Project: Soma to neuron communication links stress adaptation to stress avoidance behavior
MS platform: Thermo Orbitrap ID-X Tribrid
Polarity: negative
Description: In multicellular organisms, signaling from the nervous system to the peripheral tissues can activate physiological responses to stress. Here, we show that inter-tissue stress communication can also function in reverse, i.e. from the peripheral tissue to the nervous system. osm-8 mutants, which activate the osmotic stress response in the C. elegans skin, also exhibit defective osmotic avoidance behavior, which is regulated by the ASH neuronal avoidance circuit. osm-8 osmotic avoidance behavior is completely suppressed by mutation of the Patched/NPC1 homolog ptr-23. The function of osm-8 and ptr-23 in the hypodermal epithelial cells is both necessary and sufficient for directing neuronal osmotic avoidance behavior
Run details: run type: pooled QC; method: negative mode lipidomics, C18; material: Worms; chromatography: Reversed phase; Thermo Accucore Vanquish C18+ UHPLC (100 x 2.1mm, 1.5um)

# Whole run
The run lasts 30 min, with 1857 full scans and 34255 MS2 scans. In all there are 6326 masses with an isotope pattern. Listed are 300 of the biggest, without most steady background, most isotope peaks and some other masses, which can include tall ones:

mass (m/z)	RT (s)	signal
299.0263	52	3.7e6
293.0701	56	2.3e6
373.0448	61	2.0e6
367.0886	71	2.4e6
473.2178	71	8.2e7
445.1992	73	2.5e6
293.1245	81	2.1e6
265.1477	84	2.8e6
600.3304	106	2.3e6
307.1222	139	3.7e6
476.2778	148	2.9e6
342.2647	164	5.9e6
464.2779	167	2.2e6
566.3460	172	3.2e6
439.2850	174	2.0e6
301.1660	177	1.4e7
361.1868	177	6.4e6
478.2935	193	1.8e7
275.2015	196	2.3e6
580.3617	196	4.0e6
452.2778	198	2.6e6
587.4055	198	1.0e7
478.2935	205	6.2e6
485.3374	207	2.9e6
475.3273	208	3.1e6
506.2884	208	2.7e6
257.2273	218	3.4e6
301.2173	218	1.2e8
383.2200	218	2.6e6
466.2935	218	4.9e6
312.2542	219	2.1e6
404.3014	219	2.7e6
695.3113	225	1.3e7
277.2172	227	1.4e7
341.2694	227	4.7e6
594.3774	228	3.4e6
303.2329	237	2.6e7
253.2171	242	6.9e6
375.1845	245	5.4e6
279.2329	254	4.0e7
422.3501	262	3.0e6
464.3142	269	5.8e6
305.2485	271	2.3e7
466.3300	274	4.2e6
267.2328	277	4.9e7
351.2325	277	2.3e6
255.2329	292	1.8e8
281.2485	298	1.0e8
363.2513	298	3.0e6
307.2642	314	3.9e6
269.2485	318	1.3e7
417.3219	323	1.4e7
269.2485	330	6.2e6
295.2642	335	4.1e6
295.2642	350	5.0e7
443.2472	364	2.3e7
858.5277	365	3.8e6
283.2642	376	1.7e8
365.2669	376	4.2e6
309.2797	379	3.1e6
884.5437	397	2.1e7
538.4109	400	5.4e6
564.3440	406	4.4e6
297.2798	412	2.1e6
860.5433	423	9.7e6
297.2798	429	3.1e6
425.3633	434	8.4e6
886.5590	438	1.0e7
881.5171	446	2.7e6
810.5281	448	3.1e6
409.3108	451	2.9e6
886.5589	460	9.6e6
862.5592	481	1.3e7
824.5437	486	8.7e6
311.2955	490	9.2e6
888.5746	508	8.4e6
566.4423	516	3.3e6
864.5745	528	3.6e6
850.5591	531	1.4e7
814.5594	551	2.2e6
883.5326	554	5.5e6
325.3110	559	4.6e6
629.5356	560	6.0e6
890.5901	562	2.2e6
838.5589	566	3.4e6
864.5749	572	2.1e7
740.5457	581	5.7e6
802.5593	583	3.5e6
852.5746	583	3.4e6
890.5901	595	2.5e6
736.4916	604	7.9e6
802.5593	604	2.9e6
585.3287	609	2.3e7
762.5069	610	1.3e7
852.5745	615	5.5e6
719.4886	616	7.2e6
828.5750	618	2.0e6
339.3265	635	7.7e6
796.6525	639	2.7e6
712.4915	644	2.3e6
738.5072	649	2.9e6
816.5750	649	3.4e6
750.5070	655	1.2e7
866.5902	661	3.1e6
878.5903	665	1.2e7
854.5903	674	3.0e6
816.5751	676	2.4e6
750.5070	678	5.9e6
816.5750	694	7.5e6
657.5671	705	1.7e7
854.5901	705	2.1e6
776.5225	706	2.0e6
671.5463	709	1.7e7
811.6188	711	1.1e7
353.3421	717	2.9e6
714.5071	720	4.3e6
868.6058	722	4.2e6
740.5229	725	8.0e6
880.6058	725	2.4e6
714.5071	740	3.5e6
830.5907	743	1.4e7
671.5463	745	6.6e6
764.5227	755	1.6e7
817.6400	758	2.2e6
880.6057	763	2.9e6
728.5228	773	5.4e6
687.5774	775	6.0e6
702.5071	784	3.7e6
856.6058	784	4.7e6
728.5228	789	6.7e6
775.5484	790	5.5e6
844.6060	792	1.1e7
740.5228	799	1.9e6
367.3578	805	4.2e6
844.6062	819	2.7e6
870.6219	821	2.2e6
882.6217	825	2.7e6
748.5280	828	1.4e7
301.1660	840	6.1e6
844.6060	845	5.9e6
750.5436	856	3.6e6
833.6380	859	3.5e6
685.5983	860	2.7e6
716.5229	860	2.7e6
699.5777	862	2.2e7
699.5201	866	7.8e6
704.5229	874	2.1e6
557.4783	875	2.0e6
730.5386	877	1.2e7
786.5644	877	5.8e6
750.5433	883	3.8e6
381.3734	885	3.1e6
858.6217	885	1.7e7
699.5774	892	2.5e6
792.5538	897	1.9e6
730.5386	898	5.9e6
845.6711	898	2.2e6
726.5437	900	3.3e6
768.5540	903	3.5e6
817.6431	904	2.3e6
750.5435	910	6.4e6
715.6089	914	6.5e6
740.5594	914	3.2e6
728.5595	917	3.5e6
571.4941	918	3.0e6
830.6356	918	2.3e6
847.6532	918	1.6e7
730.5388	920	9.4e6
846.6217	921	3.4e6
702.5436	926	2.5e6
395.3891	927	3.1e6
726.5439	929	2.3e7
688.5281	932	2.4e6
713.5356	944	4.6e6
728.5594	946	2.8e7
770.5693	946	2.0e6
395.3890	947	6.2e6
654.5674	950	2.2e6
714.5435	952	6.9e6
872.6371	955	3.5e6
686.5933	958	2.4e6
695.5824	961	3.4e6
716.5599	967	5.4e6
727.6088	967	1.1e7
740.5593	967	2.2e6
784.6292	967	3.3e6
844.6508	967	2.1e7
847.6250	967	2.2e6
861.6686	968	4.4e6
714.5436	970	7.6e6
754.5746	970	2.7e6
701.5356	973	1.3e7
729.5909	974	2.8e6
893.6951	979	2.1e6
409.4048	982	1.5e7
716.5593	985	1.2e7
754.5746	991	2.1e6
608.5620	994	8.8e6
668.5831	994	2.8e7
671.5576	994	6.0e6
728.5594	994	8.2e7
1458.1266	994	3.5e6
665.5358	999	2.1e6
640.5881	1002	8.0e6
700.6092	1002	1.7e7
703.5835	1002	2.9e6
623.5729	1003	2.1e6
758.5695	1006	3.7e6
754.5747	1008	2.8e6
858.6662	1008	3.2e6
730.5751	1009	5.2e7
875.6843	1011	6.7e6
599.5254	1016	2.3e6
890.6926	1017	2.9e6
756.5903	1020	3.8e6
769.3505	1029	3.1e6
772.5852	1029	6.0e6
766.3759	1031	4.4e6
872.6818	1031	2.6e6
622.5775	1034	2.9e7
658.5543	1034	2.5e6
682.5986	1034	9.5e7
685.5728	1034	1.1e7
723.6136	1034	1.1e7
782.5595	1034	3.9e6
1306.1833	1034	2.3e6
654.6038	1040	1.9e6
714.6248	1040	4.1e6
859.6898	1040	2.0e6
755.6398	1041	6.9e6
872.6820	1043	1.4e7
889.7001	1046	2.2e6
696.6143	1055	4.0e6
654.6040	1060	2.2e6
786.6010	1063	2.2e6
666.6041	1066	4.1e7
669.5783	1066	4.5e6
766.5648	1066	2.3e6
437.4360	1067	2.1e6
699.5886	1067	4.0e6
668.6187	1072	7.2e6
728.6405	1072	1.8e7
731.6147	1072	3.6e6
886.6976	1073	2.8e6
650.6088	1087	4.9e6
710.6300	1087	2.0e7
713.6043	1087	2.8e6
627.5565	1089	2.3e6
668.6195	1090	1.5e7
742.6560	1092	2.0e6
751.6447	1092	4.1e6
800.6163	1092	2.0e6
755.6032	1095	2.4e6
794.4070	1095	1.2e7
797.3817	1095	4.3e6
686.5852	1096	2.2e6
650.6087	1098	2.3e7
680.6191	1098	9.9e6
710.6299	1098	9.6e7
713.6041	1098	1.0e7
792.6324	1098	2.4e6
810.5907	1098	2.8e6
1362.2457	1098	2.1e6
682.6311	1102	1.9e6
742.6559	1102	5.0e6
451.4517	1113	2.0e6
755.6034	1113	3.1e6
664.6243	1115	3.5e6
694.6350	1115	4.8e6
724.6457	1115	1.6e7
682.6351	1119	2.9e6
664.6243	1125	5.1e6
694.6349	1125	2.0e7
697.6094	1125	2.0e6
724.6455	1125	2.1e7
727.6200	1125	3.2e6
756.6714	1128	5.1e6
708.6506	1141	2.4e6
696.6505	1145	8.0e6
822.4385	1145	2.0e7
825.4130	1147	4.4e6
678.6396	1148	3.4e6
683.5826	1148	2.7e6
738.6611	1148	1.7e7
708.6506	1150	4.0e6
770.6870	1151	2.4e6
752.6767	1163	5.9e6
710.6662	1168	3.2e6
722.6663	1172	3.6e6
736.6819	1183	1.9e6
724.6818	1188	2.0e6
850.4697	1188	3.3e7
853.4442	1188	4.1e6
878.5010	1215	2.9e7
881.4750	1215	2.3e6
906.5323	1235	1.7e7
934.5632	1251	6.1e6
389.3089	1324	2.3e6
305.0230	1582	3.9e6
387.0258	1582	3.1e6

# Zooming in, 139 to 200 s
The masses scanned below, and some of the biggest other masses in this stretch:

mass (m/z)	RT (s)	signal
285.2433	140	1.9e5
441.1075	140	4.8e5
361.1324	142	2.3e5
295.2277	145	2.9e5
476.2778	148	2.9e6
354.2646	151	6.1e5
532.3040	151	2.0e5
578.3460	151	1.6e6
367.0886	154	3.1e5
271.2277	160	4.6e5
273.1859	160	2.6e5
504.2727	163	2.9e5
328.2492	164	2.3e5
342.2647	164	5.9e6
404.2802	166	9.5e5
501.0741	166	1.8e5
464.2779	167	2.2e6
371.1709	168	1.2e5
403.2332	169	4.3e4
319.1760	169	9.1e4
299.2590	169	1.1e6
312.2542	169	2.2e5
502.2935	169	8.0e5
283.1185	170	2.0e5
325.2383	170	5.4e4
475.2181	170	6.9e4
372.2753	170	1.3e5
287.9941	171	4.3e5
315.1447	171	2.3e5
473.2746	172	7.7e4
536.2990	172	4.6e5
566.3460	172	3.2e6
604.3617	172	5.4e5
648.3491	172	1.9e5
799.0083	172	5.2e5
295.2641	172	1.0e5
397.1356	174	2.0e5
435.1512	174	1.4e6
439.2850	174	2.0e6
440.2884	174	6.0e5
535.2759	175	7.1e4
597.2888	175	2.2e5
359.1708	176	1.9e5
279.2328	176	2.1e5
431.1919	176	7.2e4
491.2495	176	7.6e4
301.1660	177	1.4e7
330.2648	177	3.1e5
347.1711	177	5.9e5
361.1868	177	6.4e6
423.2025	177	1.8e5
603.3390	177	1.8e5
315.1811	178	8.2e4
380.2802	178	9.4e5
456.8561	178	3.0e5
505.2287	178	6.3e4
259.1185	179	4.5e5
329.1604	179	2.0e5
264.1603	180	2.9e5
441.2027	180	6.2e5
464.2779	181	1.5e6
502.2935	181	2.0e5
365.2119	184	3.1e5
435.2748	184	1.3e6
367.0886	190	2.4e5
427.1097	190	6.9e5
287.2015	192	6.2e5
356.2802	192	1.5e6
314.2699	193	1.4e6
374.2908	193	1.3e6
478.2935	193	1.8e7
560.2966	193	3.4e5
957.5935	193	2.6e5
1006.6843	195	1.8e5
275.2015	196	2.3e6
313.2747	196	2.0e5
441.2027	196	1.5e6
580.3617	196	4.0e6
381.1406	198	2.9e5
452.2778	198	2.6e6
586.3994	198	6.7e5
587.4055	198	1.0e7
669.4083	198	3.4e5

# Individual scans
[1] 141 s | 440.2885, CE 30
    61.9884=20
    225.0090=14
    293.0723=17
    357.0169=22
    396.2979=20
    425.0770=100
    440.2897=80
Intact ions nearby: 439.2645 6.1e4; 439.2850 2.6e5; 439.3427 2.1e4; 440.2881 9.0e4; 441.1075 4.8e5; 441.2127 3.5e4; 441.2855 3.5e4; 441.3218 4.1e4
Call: Best ion formula, uncertain: C28H39O4-. What was isolated is the M+1 isotope of that ion.

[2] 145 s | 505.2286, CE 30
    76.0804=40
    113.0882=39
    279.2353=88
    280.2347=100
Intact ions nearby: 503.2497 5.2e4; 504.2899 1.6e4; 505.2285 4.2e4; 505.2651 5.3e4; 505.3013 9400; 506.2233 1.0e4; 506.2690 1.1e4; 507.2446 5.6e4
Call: Best ion formula, uncertain: C23H37O12-. Another ion of the same compound would help confirm this. Much of the strong signal is not assigned to this ion. The spectrum may be mixed.

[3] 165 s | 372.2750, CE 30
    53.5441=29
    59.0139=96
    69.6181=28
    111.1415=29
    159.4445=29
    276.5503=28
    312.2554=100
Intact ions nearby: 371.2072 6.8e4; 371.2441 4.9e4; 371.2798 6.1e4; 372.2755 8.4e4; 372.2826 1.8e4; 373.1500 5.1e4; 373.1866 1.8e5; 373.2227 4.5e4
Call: Mass differences fit C2H4O2 to 312.2554. The ion is C20H38NO5-.

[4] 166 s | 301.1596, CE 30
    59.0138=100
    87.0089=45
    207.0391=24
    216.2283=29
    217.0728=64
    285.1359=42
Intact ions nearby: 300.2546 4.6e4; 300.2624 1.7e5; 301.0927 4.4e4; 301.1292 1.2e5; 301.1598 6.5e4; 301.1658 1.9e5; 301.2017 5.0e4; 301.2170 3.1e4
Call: No confident formula. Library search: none. The spectrum may be mixed.

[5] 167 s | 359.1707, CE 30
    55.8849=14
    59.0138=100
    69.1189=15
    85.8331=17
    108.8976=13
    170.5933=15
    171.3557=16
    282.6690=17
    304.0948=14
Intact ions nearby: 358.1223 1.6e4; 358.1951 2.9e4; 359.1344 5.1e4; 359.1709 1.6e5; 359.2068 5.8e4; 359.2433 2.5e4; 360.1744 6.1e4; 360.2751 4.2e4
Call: The ion is C17H27O8-. Much of the strong signal is not assigned to this ion.

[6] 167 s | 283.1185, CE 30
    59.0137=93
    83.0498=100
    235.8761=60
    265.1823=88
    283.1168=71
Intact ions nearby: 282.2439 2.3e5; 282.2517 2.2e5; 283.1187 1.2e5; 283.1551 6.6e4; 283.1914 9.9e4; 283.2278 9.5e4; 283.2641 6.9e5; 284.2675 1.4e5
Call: Best ion formula, uncertain: C14H19O6-. Confidence 0.85. The spectrum may be mixed.

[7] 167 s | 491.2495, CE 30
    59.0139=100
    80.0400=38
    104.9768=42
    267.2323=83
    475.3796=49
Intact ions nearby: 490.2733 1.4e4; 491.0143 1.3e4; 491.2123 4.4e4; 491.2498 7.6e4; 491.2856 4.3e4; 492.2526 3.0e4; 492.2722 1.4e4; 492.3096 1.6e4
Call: Best ion formula, uncertain: C23H39O11-. Another ion of the same compound would help confirm this. Confidence 0.87. The spectrum may be mixed.

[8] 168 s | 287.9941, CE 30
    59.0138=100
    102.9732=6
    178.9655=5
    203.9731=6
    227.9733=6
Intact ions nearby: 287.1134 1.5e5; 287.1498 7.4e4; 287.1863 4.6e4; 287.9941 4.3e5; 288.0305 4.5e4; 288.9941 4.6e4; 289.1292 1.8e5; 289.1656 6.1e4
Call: Formula candidates: C8H8N3O5P2-, score 0.27. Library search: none.

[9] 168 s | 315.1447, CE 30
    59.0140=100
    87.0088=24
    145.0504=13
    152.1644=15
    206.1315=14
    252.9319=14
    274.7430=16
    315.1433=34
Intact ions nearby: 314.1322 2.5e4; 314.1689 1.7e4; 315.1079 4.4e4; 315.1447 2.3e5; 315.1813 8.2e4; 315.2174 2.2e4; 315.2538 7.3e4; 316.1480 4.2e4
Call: The ion is C15H23O7-. This scan alone may not settle the call. Confidence 0.93.

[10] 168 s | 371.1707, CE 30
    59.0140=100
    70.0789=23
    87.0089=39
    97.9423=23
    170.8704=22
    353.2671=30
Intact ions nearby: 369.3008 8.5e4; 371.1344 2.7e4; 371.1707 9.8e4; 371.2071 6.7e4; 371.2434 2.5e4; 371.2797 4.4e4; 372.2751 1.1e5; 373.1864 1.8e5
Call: Best ion formula, uncertain: C18H27O8-. Confidence 0.80. The spectrum may be mixed.

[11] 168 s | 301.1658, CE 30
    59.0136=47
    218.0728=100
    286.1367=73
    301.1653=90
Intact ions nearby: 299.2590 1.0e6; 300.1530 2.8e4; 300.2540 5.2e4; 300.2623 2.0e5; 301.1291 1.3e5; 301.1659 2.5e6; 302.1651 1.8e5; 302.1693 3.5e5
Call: Best ion formula, uncertain: C15H25O6-. Another ion of the same compound would help confirm this. Much of the strong signal is not assigned to this ion.

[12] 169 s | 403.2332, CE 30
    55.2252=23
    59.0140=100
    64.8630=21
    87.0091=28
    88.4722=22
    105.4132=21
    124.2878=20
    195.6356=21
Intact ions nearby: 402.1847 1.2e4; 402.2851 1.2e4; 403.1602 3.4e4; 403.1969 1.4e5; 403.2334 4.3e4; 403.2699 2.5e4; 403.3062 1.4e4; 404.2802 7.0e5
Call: The ion is C20H35O8-. The spectrum may be mixed.

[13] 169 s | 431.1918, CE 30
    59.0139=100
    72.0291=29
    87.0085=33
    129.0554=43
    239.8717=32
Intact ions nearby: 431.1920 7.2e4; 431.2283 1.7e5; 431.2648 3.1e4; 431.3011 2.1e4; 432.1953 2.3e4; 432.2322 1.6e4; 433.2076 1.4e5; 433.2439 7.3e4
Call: Best ion formula, uncertain: C20H31O10-. Confidence 0.90. The spectrum may be mixed.

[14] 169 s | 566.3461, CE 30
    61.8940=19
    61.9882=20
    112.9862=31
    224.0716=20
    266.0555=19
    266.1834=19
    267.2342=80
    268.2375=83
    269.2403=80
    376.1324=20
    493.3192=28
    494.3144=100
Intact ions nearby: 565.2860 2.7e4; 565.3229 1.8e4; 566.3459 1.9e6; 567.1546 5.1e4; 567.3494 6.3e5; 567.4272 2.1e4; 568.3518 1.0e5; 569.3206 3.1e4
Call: The ion is C27H53NO9P-. This scan alone may not settle the call.

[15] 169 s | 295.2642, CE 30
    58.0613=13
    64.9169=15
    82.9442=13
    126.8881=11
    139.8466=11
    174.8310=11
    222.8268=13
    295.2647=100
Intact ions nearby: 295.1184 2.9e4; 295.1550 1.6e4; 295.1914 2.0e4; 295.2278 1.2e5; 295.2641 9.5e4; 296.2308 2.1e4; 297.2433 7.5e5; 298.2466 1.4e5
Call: The ion is C19H35O2-. This scan alone may not settle the call. The spectrum may be mixed.

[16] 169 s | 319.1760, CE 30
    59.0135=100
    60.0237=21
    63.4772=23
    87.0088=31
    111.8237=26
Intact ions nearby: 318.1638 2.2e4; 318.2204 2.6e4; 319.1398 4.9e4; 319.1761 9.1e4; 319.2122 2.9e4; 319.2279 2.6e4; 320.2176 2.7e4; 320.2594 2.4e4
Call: The ion is C15H27O7-. Confidence 0.91. The spectrum may be mixed.

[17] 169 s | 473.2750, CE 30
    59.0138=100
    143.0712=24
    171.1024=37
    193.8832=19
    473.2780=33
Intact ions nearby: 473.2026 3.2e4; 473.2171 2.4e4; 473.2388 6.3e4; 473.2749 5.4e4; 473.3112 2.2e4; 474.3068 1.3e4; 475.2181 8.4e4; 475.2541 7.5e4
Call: Best ion formula, uncertain: C24H41O9-. Another ion of the same compound would help confirm this. Confidence 0.70. The spectrum may be mixed.

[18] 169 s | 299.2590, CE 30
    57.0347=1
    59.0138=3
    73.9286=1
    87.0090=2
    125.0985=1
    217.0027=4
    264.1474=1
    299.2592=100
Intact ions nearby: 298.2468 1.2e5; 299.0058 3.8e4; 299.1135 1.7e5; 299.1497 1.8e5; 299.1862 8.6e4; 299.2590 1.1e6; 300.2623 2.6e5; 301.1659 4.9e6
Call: Best ion formula, uncertain: C18H35O3-. May be an in-source fragment.

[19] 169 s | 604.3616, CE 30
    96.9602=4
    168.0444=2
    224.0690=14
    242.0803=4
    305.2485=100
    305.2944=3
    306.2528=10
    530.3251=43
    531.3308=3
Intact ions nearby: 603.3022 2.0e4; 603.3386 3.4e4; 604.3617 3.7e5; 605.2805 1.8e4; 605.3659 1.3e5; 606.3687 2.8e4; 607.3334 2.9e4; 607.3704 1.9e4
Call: Ion C30H55NO9P-, likely [M+CH3COO]- of C28H52NO7P; structure open. Confidence 0.86. Likely class: Glycerophospholipids.

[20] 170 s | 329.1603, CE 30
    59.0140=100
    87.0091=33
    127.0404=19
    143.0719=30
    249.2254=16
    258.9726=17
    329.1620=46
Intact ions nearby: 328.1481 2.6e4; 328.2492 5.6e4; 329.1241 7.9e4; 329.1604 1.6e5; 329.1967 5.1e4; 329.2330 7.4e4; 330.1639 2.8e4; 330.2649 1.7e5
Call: Best ion formula, uncertain: C16H25O7-. This scan alone may not settle the call. Confidence 0.88. The spectrum may be mixed.

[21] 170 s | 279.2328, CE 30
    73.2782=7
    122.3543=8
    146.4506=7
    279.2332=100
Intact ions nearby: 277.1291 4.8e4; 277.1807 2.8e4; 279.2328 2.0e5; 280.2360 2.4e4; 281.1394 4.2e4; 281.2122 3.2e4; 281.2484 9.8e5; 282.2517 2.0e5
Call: Best ion formula, uncertain: C18H31O2-. May be an in-source fragment.

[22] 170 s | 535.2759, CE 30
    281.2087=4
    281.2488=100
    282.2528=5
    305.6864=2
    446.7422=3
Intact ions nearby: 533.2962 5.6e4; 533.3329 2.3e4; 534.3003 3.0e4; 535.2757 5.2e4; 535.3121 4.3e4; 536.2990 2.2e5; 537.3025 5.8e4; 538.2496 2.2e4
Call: Best ion formula, uncertain: C25H43O12-. Another ion of the same compound would help confirm this. Confidence 0.64.

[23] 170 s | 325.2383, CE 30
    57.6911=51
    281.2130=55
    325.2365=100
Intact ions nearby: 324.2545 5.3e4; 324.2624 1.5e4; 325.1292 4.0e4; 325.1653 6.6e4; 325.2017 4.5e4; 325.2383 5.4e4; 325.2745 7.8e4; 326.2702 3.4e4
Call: The ion is C19H33O4-. This scan alone may not settle the call. Confidence 0.95. The spectrum may be mixed.

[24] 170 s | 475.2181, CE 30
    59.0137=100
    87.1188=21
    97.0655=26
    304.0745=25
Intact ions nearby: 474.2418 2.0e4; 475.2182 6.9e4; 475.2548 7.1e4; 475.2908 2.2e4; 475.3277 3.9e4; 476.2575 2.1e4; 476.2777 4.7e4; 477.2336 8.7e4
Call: Best ion formula, uncertain: C22H35O11-. This scan alone may not settle the call. Confidence 0.82. The spectrum may be mixed.

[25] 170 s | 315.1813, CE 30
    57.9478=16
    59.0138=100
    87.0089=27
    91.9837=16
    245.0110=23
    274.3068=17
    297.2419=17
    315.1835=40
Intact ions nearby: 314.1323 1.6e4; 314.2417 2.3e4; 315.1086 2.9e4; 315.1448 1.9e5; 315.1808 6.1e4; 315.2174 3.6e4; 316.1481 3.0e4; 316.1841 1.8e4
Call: The ion is C16H27O6-. This scan alone may not settle the call. Confidence 0.97. The spectrum may be mixed.

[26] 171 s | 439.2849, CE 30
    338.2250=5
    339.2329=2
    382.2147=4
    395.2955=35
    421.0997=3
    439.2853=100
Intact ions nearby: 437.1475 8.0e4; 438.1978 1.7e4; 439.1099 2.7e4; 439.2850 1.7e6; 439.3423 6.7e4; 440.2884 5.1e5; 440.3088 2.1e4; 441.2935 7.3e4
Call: Ion C28H39O4-, likely [M-H]- of C28H40O4; structure open. Confidence 0.89.

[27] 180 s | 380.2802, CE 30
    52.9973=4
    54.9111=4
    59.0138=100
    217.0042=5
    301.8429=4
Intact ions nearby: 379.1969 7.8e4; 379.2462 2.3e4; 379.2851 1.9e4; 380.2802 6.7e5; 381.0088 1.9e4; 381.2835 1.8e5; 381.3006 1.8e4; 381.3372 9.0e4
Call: The ion is C22H38NO4-. Confidence 0.99.

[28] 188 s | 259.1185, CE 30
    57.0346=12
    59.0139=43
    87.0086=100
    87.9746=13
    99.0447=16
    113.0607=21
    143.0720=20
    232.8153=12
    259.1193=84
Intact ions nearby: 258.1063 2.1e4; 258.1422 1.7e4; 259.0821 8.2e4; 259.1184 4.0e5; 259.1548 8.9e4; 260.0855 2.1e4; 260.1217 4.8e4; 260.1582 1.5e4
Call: The ion is C12H19O6-. Confidence 1.00.

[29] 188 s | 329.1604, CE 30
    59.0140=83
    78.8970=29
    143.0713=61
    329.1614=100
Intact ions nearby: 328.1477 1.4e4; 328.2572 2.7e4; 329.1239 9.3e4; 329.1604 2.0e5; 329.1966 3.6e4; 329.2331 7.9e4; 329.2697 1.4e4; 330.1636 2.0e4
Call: Best ion formula, uncertain: C16H25O7-. Confidence 0.79. The spectrum may be mixed.

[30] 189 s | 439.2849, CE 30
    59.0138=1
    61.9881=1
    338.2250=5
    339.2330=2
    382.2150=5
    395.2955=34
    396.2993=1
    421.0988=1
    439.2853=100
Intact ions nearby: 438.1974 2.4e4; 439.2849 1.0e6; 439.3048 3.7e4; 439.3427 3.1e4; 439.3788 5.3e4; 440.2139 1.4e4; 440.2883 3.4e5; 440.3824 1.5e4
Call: Ion C28H39O4-, likely [M-H]- of C28H40O4; structure open. Confidence 0.89.

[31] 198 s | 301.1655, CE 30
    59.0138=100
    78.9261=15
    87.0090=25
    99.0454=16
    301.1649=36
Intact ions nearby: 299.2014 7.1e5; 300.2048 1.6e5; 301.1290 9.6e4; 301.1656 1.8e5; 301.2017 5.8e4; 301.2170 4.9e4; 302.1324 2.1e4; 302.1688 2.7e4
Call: The ion is C15H25O6-. Confidence 0.99.

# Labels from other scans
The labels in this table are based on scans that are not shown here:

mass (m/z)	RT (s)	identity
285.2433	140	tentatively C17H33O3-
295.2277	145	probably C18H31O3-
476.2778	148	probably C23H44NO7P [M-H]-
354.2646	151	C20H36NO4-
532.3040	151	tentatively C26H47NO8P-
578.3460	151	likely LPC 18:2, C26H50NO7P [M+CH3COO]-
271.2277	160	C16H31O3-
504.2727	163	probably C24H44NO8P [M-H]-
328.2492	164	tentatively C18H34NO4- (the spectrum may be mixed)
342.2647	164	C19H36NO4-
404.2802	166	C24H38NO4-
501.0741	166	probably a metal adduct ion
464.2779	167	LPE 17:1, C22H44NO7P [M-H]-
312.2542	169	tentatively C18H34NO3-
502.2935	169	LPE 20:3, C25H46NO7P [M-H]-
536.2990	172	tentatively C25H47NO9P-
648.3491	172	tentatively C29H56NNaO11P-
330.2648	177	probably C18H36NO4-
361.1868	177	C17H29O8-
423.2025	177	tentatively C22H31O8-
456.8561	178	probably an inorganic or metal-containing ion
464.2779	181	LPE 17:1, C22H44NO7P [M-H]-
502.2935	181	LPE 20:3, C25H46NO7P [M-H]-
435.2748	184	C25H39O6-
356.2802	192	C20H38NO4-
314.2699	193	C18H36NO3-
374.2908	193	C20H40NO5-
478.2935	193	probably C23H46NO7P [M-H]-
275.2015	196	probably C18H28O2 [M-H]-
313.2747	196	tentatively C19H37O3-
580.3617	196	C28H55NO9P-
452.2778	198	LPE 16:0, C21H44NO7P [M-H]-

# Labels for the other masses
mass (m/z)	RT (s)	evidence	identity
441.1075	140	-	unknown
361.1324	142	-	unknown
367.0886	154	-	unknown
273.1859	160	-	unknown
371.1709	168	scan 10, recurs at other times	tentatively C18H27O8- (the spectrum may be mixed) (perhaps background, or a peak's tail)
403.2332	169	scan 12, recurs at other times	probably C20H35O8- (the spectrum may be mixed) (perhaps background, or a peak's tail)
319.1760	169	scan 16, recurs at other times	C15H27O7- (the spectrum may be mixed) (perhaps background, or a peak's tail)
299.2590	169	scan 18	tentatively C18H35O3-
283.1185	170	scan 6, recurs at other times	tentatively C14H19O6- (the spectrum may be mixed) (perhaps background, or a peak's tail)
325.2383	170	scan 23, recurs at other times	probably C19H33O4- (the spectrum may be mixed) (perhaps background, or a peak's tail)
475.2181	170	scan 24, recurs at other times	tentatively C22H35O11- (the spectrum may be mixed) (perhaps background, or a peak's tail)
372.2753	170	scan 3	probably C20H38NO5-
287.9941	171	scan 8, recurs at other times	unknown (perhaps background, or a peak's tail)
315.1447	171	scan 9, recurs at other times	probably C15H23O7- (perhaps background, or a peak's tail)
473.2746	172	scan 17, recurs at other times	tentatively C24H41O9- (the spectrum may be mixed) (perhaps background, or a peak's tail)
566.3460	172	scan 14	probably C27H53NO9P-
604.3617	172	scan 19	probably C28H52NO7P [M+CH3COO]-
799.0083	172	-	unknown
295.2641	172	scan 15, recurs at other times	probably C19H35O2- (the spectrum may be mixed) (perhaps background, or a peak's tail)
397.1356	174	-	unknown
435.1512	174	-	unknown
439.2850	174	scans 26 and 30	probably C28H40O4 [M-H]-
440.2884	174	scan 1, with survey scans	probably an isotope peak of 439.2850
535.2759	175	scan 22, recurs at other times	tentatively C25H43O12- (perhaps background, or a peak's tail)
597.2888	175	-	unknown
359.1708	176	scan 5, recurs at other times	probably C17H27O8- (the spectrum may be mixed) (perhaps background, or a peak's tail)
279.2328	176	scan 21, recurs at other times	tentatively C18H31O2- (perhaps background, or a peak's tail)
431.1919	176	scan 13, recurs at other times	tentatively C20H31O10- (the spectrum may be mixed) (perhaps background, or a peak's tail)
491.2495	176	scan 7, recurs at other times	tentatively C23H39O11- (the spectrum may be mixed) (perhaps background, or a peak's tail)
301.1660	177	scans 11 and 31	tentatively C15H25O6- (the spectrum may be mixed), which with 347.1711 and 603.3390 fits [M-H]- of C15H26O6
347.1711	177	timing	probably [M+HCOO]- of the molecule that gives 301.1660 (tentatively C15H26O6)
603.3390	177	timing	probably [2M-H]- of the molecule that gives 301.1660 (tentatively C15H26O6)
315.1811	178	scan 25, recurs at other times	probably C16H27O6- (the spectrum may be mixed) (perhaps background, or a peak's tail)
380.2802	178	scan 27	C22H38NO4-
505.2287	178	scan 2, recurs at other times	tentatively C23H37O12- (the spectrum may be mixed) (perhaps background, or a peak's tail)
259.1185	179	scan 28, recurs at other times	C12H19O6- (perhaps background, or a peak's tail)
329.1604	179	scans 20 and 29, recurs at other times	tentatively C16H25O7- (the spectrum may be mixed) (perhaps background, or a peak's tail)
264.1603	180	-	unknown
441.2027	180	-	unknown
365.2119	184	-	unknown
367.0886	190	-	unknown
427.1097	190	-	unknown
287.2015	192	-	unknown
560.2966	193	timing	probably [M-H+CH3COONa]- of the molecule that gives 478.2935 (C23H46NO7P)
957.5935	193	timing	probably [2M-H]- of the molecule that gives 478.2935 (C23H46NO7P)
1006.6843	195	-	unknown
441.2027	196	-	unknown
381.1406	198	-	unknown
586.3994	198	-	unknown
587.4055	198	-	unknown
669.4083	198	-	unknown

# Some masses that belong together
- At 177 s, 3 masses probably come from one molecule, C15H26O6: 301.1660 [M-H]-, 347.1711 [M+HCOO]- and 603.3390 [2M-H]-.
- At 193 s, 3 masses probably come from one molecule, C23H46NO7P: 478.2935 [M-H]-, 560.2966 [M-H+CH3COONa]- and 957.5935 [2M-H]-.